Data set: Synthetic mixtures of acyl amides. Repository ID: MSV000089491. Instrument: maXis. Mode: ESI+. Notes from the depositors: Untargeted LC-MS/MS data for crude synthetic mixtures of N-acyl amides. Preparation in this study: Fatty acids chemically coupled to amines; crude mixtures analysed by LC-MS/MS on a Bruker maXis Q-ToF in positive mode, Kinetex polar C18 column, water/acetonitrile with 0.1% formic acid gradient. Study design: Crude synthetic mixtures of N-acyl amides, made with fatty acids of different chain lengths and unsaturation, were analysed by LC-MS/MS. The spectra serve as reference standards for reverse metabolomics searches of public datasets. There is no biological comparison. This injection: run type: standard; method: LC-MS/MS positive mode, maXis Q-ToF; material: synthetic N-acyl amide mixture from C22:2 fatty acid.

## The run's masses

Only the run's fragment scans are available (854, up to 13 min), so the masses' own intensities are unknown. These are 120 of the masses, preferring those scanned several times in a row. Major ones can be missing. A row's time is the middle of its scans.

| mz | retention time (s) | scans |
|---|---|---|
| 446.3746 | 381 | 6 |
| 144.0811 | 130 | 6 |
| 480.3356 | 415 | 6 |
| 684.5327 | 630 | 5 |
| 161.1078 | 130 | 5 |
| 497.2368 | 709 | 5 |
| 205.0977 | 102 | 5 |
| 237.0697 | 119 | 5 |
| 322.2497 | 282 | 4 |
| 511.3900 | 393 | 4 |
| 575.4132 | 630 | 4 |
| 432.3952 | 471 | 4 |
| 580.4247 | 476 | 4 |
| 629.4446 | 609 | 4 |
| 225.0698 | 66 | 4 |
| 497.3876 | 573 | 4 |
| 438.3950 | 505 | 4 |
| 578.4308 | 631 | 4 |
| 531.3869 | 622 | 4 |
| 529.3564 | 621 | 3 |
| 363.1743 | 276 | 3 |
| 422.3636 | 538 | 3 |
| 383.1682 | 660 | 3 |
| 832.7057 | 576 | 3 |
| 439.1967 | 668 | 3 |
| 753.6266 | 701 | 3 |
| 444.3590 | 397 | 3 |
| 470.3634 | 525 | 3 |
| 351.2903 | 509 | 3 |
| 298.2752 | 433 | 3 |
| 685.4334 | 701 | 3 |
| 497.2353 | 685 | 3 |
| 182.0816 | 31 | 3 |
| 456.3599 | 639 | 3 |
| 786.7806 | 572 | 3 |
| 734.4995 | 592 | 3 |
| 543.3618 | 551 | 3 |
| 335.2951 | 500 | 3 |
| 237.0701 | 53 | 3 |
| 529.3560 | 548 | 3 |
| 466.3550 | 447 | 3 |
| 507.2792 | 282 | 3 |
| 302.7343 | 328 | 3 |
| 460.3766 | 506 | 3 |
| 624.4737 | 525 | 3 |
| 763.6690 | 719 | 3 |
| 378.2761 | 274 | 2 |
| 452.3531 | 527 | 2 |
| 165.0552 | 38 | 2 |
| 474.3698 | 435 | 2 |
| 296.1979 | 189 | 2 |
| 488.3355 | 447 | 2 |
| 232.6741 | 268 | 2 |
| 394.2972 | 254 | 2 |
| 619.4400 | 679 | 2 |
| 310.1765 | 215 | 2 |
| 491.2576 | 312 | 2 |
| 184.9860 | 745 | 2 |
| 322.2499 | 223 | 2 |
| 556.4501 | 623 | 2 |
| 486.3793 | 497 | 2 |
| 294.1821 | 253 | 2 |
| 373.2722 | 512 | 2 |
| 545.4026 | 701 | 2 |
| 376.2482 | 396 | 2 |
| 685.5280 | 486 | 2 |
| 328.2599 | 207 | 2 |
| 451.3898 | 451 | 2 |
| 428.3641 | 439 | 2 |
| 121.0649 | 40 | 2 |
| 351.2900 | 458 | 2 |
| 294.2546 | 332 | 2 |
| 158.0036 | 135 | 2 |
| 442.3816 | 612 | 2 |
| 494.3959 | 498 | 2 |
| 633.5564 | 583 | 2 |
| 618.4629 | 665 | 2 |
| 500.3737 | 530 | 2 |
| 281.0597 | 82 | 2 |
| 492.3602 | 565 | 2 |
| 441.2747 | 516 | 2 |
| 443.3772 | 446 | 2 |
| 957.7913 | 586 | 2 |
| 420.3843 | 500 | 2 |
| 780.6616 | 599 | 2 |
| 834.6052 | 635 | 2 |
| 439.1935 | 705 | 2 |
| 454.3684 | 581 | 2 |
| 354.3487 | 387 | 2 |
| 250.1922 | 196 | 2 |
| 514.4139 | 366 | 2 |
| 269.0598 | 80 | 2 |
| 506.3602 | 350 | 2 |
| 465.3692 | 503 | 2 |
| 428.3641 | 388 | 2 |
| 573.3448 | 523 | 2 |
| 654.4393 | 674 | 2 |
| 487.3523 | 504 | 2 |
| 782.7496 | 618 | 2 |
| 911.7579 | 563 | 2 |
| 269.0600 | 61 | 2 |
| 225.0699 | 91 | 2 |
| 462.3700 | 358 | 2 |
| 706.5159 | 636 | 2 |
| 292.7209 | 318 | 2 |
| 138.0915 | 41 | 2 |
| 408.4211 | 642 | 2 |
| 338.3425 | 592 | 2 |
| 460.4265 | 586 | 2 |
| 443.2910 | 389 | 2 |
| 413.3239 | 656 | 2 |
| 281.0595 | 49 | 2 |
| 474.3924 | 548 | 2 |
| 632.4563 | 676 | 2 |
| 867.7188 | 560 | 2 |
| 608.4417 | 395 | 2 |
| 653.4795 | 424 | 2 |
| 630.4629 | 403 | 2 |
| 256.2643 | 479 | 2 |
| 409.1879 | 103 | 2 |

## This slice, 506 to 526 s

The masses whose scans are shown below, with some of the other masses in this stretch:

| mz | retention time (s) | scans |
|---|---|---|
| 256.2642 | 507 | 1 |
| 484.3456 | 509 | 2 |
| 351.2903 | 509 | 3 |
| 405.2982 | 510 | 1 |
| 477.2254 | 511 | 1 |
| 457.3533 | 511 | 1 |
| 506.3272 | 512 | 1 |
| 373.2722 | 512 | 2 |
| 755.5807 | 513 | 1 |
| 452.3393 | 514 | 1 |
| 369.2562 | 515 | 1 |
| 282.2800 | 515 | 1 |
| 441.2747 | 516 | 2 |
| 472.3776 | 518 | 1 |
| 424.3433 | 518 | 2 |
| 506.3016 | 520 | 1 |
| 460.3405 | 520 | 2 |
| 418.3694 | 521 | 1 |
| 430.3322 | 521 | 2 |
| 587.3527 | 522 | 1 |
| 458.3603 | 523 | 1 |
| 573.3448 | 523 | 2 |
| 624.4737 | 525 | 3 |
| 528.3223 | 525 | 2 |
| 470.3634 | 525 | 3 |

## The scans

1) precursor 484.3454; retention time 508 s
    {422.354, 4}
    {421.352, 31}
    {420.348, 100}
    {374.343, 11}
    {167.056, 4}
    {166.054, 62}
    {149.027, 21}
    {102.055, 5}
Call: Likely formula C27H49NO4S ([M+H]+, ion C27H50NO4S+). Likely class: Carboxylic acids and derivatives.
Peaks:
  102.055 C4H8NO2+
  149.027 C5H9O3S+
  166.054 C5H12NO3S+
  374.343 C25H44NO+
  420.348 C26H46NO3+ (loss of CH4OS)

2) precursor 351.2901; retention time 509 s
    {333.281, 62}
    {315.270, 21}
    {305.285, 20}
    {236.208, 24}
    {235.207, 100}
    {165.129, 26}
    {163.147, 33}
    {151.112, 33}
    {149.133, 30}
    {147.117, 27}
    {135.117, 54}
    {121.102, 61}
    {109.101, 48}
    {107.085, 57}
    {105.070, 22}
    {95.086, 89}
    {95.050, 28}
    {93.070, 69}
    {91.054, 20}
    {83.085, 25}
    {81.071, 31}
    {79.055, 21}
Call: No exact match. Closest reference: FA 18:3;O ([M+H]+ 295.2268), shifted by +56.0626 (+C4H8). (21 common, 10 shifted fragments) Formula C22H38O3, [M+H]+. The formula is firmer than the structure.
Peaks:
  79.055 C6H7+
  81.071 C6H9+
  83.085 C6H11+
  91.054 C7H7+
  93.070 C7H9+
  95.050 C6H7O+
  95.086 C7H11+
  105.070 C8H9+
  109.101 C8H13+
  121.102 C9H13+
  135.117 C10H15+
  147.117 C11H15+
  149.133 C11H17+
  151.112 C10H15O+
  163.147 C12H19+
  165.129 C11H17O+
  235.207 C16H27O+
  333.281 C22H37O2+ (loss of H2O)

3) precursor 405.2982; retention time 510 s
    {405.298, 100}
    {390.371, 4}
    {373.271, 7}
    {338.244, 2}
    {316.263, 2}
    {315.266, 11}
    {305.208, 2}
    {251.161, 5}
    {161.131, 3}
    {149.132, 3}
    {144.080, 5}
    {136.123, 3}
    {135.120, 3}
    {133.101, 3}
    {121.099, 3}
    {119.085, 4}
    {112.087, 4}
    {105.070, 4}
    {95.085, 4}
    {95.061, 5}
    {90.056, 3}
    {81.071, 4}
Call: Ion formula probably C23H42NaO4+. Another ion of the same compound would help confirm this.
Peaks:
  95.085 C7H11+
  105.070 C8H9+
  119.085 C9H11+
  133.101 C10H13+
  305.208 C17H30NaO3+
  315.266 C20H36NaO+ (loss of C3H6O3)
  373.271 C22H38NaO3+ (loss of CH4O)
  405.298 C23H42NaO4+ (precursor)

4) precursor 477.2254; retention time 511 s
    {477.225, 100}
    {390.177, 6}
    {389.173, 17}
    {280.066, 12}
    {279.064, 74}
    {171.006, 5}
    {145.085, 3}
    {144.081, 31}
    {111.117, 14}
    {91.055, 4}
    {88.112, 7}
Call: Ion formula probably C27H34NaO6+. This spectrum alone may not be enough to confirm it.
Peaks:
  91.055 C7H7+
  111.117 C8H15+
  279.064 C15H12NaO4+
  389.173 C23H26NaO4+ (loss of C4H8O2)
  477.225 C27H34NaO6+ (precursor)
Possible structures for C27H34O6 [M+Na]+ (probability):
  CC(C)C(=O)OCC(C)(C)C(OC(=O)c1ccccc1C(=O)OCc1ccccc1)C(C)C (0.27)
  CCCC(=O)OCC(C)(C)C(OC(=O)c1ccccc1C(=O)OCc1ccccc1)C(C)C (0.03)
  CC(C)C(=O)OC(C)(C)CC(C)(C)COC(=O)c1ccccc1C(=O)OCc1ccccc1 (0.03)
  none of these (0.67)

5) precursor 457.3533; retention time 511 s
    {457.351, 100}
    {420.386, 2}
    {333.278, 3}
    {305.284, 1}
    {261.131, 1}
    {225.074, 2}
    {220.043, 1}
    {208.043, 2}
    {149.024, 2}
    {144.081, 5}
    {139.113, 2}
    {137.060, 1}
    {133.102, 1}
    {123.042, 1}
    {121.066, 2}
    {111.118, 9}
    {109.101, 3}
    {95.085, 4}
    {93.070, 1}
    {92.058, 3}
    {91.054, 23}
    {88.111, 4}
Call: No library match. No confident formula. By mass alone: 133.102 C10H13+, 111.118 C8H15+, 109.101 C8H13+, 95.085 C7H11+, 93.070 C7H9+, 91.054 C7H7+. Often a marker: 91.054 (benzyl or tropylium); isomers are possible.

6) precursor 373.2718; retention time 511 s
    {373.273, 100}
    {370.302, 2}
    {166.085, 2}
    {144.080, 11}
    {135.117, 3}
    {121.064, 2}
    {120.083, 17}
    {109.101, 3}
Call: Comes out with scan 2, and together they fit one molecule, C22H38O3, as [M+H]+ there and [M+Na]+ here. That would make the ion C22H38NaO3+.

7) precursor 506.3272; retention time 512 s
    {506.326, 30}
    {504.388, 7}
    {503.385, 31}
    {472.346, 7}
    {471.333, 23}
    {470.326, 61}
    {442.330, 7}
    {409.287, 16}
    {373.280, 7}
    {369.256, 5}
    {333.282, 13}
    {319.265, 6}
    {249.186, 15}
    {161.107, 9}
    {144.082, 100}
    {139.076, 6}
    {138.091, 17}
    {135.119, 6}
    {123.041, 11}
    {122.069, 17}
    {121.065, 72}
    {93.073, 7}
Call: Elutes with scan 1, and together they fit one molecule, C27H49NO4S, as [M+H]+ there and [M+Na]+ here. The ion is then C27H49NNaO4S+.
Peaks:
  121.065 C8H9O+
  123.041 C5H8NaO2+
  139.076 C8H11O2+
  249.186 C16H25O2+
  333.282 C19H41O2S+
  442.330 C26H45NNaO3+ (loss of CH4OS)
  506.326 C27H49NNaO4S+ (precursor)

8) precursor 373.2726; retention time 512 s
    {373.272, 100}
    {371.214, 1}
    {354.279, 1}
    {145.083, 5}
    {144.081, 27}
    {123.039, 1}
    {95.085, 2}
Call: Elutes with scan 2, and together they fit one molecule, C22H38O3, as [M+H]+ there and [M+Na]+ here. That would make the ion C22H38NaO3+.

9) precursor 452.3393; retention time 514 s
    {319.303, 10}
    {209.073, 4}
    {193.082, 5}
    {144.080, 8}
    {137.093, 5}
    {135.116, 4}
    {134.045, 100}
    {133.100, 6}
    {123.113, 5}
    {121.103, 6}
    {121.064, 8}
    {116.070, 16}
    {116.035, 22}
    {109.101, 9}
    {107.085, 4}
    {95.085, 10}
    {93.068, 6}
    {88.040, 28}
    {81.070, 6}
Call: FA 22:2 amide of aspartic acid, C26H45NO5, [M+H]+ (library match). (N-acyl amide).
Peaks:
  81.070 C6H9+
  88.040 C3H6NO2+
  107.085 C8H11+
  109.101 C8H13+
  116.035 C4H6NO3+
  116.070 C5H10NO2+
  121.064 C8H9O+
  134.045 C4H8NO4+
  135.116 C10H15+

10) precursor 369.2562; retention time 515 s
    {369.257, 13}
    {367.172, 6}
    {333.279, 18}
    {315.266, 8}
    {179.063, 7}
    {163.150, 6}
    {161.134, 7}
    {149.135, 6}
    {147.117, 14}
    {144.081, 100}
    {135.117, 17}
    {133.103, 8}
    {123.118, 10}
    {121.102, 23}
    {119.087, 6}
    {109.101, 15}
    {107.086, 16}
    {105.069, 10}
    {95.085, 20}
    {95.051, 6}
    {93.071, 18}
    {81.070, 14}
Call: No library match. No confident formula. Losses from the precursor: HCl to 333.279. By mass alone: 147.117 C11H15+, 135.117 C10H15+, 123.118 C9H15+, 121.102 C9H13+, 109.101 C8H13+, 107.086 C8H11+, 95.085 C7H11+, 93.071 C7H9+, 81.070 C6H9+.

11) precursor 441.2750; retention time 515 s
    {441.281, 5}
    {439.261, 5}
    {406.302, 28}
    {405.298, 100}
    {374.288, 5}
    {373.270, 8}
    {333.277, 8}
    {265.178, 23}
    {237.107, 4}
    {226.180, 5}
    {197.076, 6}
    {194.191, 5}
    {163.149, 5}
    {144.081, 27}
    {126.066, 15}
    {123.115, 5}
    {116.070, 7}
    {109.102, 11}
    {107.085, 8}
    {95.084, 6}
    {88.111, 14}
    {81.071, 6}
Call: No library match. No confident formula. Losses from the precursor: HCl to 405.298. By mass alone: 126.066 C5H8N3O+, 109.102 C8H13+, 107.085 C8H11+, 81.071 C6H9+.

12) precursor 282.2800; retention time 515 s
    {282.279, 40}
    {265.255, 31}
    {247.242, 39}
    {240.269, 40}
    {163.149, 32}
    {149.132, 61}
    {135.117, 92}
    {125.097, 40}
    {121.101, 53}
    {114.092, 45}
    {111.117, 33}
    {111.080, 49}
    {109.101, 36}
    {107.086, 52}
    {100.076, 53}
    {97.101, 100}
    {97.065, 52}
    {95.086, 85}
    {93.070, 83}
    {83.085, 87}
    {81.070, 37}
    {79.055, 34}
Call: Tentatively the lipid FA 18:1 amide (C18H35NO, [M+H]+).
Peaks:
  79.055 C6H7+
  81.070 C6H9+
  83.085 C6H11+
  93.070 C7H9+
  95.086 C7H11+
  97.065 C6H9O+
  97.101 C7H13+
  100.076 C5H10NO+
  107.086 C8H11+
  109.101 C8H13+
  111.080 C7H11O+
  111.117 C8H15+
  114.092 C6H12NO+
  121.101 C9H13+
  125.097 C8H13O+
  135.117 C10H15+
  149.132 C11H17+
  240.269 C16H34N+ (loss of C2H2O)
  247.242 C18H31+ (loss of H2O + NH3)
  282.279 C18H36NO+ (precursor)

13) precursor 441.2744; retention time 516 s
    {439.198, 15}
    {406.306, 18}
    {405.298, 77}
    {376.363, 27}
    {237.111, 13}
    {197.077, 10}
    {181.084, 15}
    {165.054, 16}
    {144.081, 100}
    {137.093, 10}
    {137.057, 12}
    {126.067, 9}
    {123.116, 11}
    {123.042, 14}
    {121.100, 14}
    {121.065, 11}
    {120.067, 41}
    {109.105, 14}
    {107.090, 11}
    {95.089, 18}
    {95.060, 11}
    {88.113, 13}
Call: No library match. No confident formula. Losses from the precursor: HCl to 405.298. By mass alone: 121.065 C8H9O+, 95.060 C5H7N2+.

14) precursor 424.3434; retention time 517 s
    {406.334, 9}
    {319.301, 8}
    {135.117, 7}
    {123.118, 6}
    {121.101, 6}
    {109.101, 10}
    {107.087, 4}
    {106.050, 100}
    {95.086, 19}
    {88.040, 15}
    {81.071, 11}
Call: [M+H]+ of FA 22:2 amide of serine, C25H45NO4; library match, given at the level the spectrum supports. Double-bond position and branching are not determined. Belongs to N-acyl amide.
Peaks:
  81.071 C6H9+
  88.040 C3H6NO2+
  95.086 C7H11+
  106.050 C3H8NO3+
  107.087 C8H11+
  109.101 C8H13+
  121.101 C9H13+
  123.118 C9H15+
  135.117 C10H15+
  319.301 C22H39O+

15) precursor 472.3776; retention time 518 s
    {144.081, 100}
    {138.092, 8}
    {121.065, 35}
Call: Ion formula probably C28H51NNaO3+. Another ion of the same compound would help confirm this.
Peaks:
  121.065 C8H9O+
  138.092 C8H12NO+

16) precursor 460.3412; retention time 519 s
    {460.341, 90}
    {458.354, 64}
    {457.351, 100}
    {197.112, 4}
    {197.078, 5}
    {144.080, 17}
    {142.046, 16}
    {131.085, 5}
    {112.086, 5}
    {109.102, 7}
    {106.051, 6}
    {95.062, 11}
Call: Ion formula probably C26H47NNaO4+. Another ion of the same compound would help confirm this. Much of the strong signal is not assigned to this ion.

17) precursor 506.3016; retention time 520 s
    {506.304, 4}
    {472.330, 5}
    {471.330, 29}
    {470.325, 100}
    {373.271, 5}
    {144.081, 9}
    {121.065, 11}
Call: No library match. No confident formula. Losses from the precursor: HCl to 470.325.

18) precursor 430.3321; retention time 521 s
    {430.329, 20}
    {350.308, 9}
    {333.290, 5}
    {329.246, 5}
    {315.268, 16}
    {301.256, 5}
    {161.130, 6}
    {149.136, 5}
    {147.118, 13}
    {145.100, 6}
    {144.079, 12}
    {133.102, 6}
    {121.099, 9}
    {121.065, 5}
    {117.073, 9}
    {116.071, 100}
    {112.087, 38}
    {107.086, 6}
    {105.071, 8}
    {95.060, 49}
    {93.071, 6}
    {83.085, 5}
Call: The ion is C27H44NO3+. This scan alone may not settle the call.
Peaks:
  83.085 C6H11+
  93.071 C7H9+
  107.086 C8H11+
  116.071 C5H10NO2+
  121.065 C8H9O+
  133.102 C10H13+
  147.118 C11H15+
  315.268 C22H35O+
  350.308 C22H40NO2+ (loss of C5H4O)
  430.329 C27H44NO3+ (precursor)

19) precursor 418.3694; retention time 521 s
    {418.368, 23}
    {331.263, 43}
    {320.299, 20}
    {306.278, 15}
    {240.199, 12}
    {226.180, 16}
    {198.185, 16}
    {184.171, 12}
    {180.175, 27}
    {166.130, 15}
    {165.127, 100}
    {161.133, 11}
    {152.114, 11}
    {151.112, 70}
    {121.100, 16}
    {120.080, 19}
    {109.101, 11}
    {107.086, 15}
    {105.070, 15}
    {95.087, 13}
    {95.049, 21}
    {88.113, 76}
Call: Ion formula probably C27H48NO2+.
Peaks:
  88.113 C5H14N+
  95.049 C6H7O+
  105.070 C8H9+
  107.086 C8H11+
  109.101 C8H13+
  120.080 C8H10N+
  121.100 C9H13+
  151.112 C10H15O+
  161.133 C12H17+
  165.127 C11H17O+
  180.175 C12H22N+
  184.171 C11H22NO+
  198.185 C12H24NO+
  226.180 C13H24NO2+
  331.263 C22H35O2+ (loss of C5H13N)
  418.368 C27H48NO2+ (precursor)
Possible structures for C27H44O2 [M+NH4]+ (probability):
  alfacalcidol, C=C1C(=CC=C2CCCC3(C)C2CCC3C(C)CCCC(C)C)CC(O)CC1O (0.27)
  Calcidiol, C=C1CCC(O)CC1=CC=C1CCCC2(C)C1CCC2C(C)CCCC(C)(C)O (0.09)
  none of these (0.64)

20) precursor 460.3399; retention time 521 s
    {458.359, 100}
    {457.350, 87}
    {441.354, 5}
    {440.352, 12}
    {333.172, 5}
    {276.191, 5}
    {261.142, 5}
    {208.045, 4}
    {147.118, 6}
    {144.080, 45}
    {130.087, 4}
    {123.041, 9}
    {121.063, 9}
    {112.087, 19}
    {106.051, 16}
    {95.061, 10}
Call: Ion formula probably C26H47NNaO4+. Another ion of the same compound would help confirm this. Much of the strong signal is not assigned to this ion.

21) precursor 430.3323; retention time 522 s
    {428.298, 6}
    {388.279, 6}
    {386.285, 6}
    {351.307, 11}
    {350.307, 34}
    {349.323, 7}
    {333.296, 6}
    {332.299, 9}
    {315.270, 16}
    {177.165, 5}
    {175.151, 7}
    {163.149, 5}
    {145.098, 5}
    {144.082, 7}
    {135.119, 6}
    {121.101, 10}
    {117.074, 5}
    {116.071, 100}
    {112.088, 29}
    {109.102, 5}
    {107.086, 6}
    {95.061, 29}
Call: The ion is C27H44NO3+.
Peaks:
  107.086 C8H11+
  109.102 C8H13+
  116.071 C5H10NO2+
  121.101 C9H13+
  163.149 C12H19+
  177.165 C13H21+
  315.270 C22H35O+
  350.307 C22H40NO2+ (loss of C5H4O)

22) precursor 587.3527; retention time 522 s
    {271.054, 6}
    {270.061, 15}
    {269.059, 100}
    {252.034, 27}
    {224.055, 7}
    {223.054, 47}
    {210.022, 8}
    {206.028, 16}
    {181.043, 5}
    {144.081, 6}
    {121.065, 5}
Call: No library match. No confident formula. By mass alone: 121.065 C8H9O+.

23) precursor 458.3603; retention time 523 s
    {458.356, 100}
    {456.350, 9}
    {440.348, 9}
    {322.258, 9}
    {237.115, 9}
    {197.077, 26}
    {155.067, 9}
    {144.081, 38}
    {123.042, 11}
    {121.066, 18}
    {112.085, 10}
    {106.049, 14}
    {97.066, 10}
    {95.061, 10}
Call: Ion formula probably C27H49NNaO3+. Another ion of the same compound would help confirm this.

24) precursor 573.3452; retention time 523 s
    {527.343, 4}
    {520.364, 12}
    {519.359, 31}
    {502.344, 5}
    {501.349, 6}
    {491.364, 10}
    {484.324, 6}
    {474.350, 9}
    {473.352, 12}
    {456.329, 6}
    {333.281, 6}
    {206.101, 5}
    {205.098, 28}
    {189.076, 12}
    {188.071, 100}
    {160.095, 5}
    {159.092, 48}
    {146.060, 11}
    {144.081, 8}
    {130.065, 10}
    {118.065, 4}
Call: Ion formula probably C34H45N4O4+.
Peaks:
  118.065 C8H8N+
  130.065 C9H8N+
  146.060 C9H8NO+
  159.092 C10H11N2+
  188.071 C11H10NO2+
  205.098 C11H13N2O2+
  456.329 C32H42NO+
  473.352 C32H45N2O+ (loss of C2N2O3)
  474.350 C31H44N3O+ (loss of C3HNO3)
  484.324 C33H42NO2+ (loss of CH3N3O2)
  501.349 C33H45N2O2+ (loss of CN2O2)
  502.344 C32H44N3O2+ (loss of C2HNO2)
Possible structures for C34H44N4O4 [M+H]+ (probability):
  CCCCCCCCCCCC(=O)NC(Cc1c[nH]c2ccccc12)C(=O)NC(Cc1c[nH]c2ccccc12)C(=O)O (0.37)
  none of these (0.63)

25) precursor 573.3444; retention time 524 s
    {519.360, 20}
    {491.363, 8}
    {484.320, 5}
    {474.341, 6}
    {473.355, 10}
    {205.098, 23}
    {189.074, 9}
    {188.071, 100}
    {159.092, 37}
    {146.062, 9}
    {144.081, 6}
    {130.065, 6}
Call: Ion formula probably C34H45N4O4+.
Peaks:
  130.065 C9H8N+
  159.092 C10H11N2+
  188.071 C11H10NO2+
  205.098 C11H13N2O2+
  473.355 C32H45N2O+ (loss of C2N2O3)
  484.320 C28H42N3O4+ (loss of C6H3N)
Possible structures for C34H44N4O4 [M+H]+ (probability):
  CCCCCCCCCCCC(=O)NC(Cc1c[nH]c2ccccc12)C(=O)NC(Cc1c[nH]c2ccccc12)C(=O)O (0.37)
  none of these (0.63)

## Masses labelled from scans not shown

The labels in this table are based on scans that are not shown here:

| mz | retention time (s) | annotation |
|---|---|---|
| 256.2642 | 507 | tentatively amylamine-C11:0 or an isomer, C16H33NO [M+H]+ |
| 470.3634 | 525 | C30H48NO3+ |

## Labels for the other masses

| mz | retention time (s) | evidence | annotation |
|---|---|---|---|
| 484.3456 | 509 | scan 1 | probably C27H49NO4S [M+H]+ |
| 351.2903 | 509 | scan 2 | probably C22H38O3 [M+H]+ |
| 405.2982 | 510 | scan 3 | tentatively C23H42NaO4+ |
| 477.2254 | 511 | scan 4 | tentatively C27H34NaO6+ |
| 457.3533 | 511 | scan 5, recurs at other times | unknown (perhaps background, or a peak's tail) |
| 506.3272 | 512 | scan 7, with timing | probably [M+Na]+ of the molecule that gives 484.3456 (C27H49NO4S) |
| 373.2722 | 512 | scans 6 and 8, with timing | probably [M+Na]+ of the molecule that gives 351.2903 (C22H38O3) |
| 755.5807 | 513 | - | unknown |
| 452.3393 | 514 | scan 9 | putatively FA 22:2 amide of aspartic acid, C26H45NO5 [M+H]+ |
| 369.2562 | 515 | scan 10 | unknown |
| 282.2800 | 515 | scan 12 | tentatively FA 18:1 amide, C18H35NO [M+H]+, usually a lab contaminant |
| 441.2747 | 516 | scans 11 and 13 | unknown |
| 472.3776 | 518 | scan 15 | tentatively C28H51NNaO3+ |
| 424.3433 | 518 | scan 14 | putatively FA 22:2 amide of serine, C25H45NO4 [M+H]+ |
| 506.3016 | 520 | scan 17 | unknown |
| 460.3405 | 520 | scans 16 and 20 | tentatively C26H47NNaO4+ (the spectrum may be mixed) |
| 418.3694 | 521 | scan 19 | tentatively C27H48NO2+ |
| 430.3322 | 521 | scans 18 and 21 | probably C27H44NO3+ |
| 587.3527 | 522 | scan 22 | unknown |
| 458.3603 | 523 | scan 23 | tentatively C27H49NNaO3+ |
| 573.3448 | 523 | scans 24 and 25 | tentatively C34H45N4O4+ |
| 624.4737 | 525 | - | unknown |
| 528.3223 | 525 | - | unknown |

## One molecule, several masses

- At 509 s, 2 masses probably come from one molecule, C27H49NO4S: 484.3456 [M+H]+ and 506.3272 [M+Na]+.
- At 509 s, 2 masses probably come from one molecule, C22H38O3: 351.2903 [M+H]+ and 373.2722 [M+Na]+.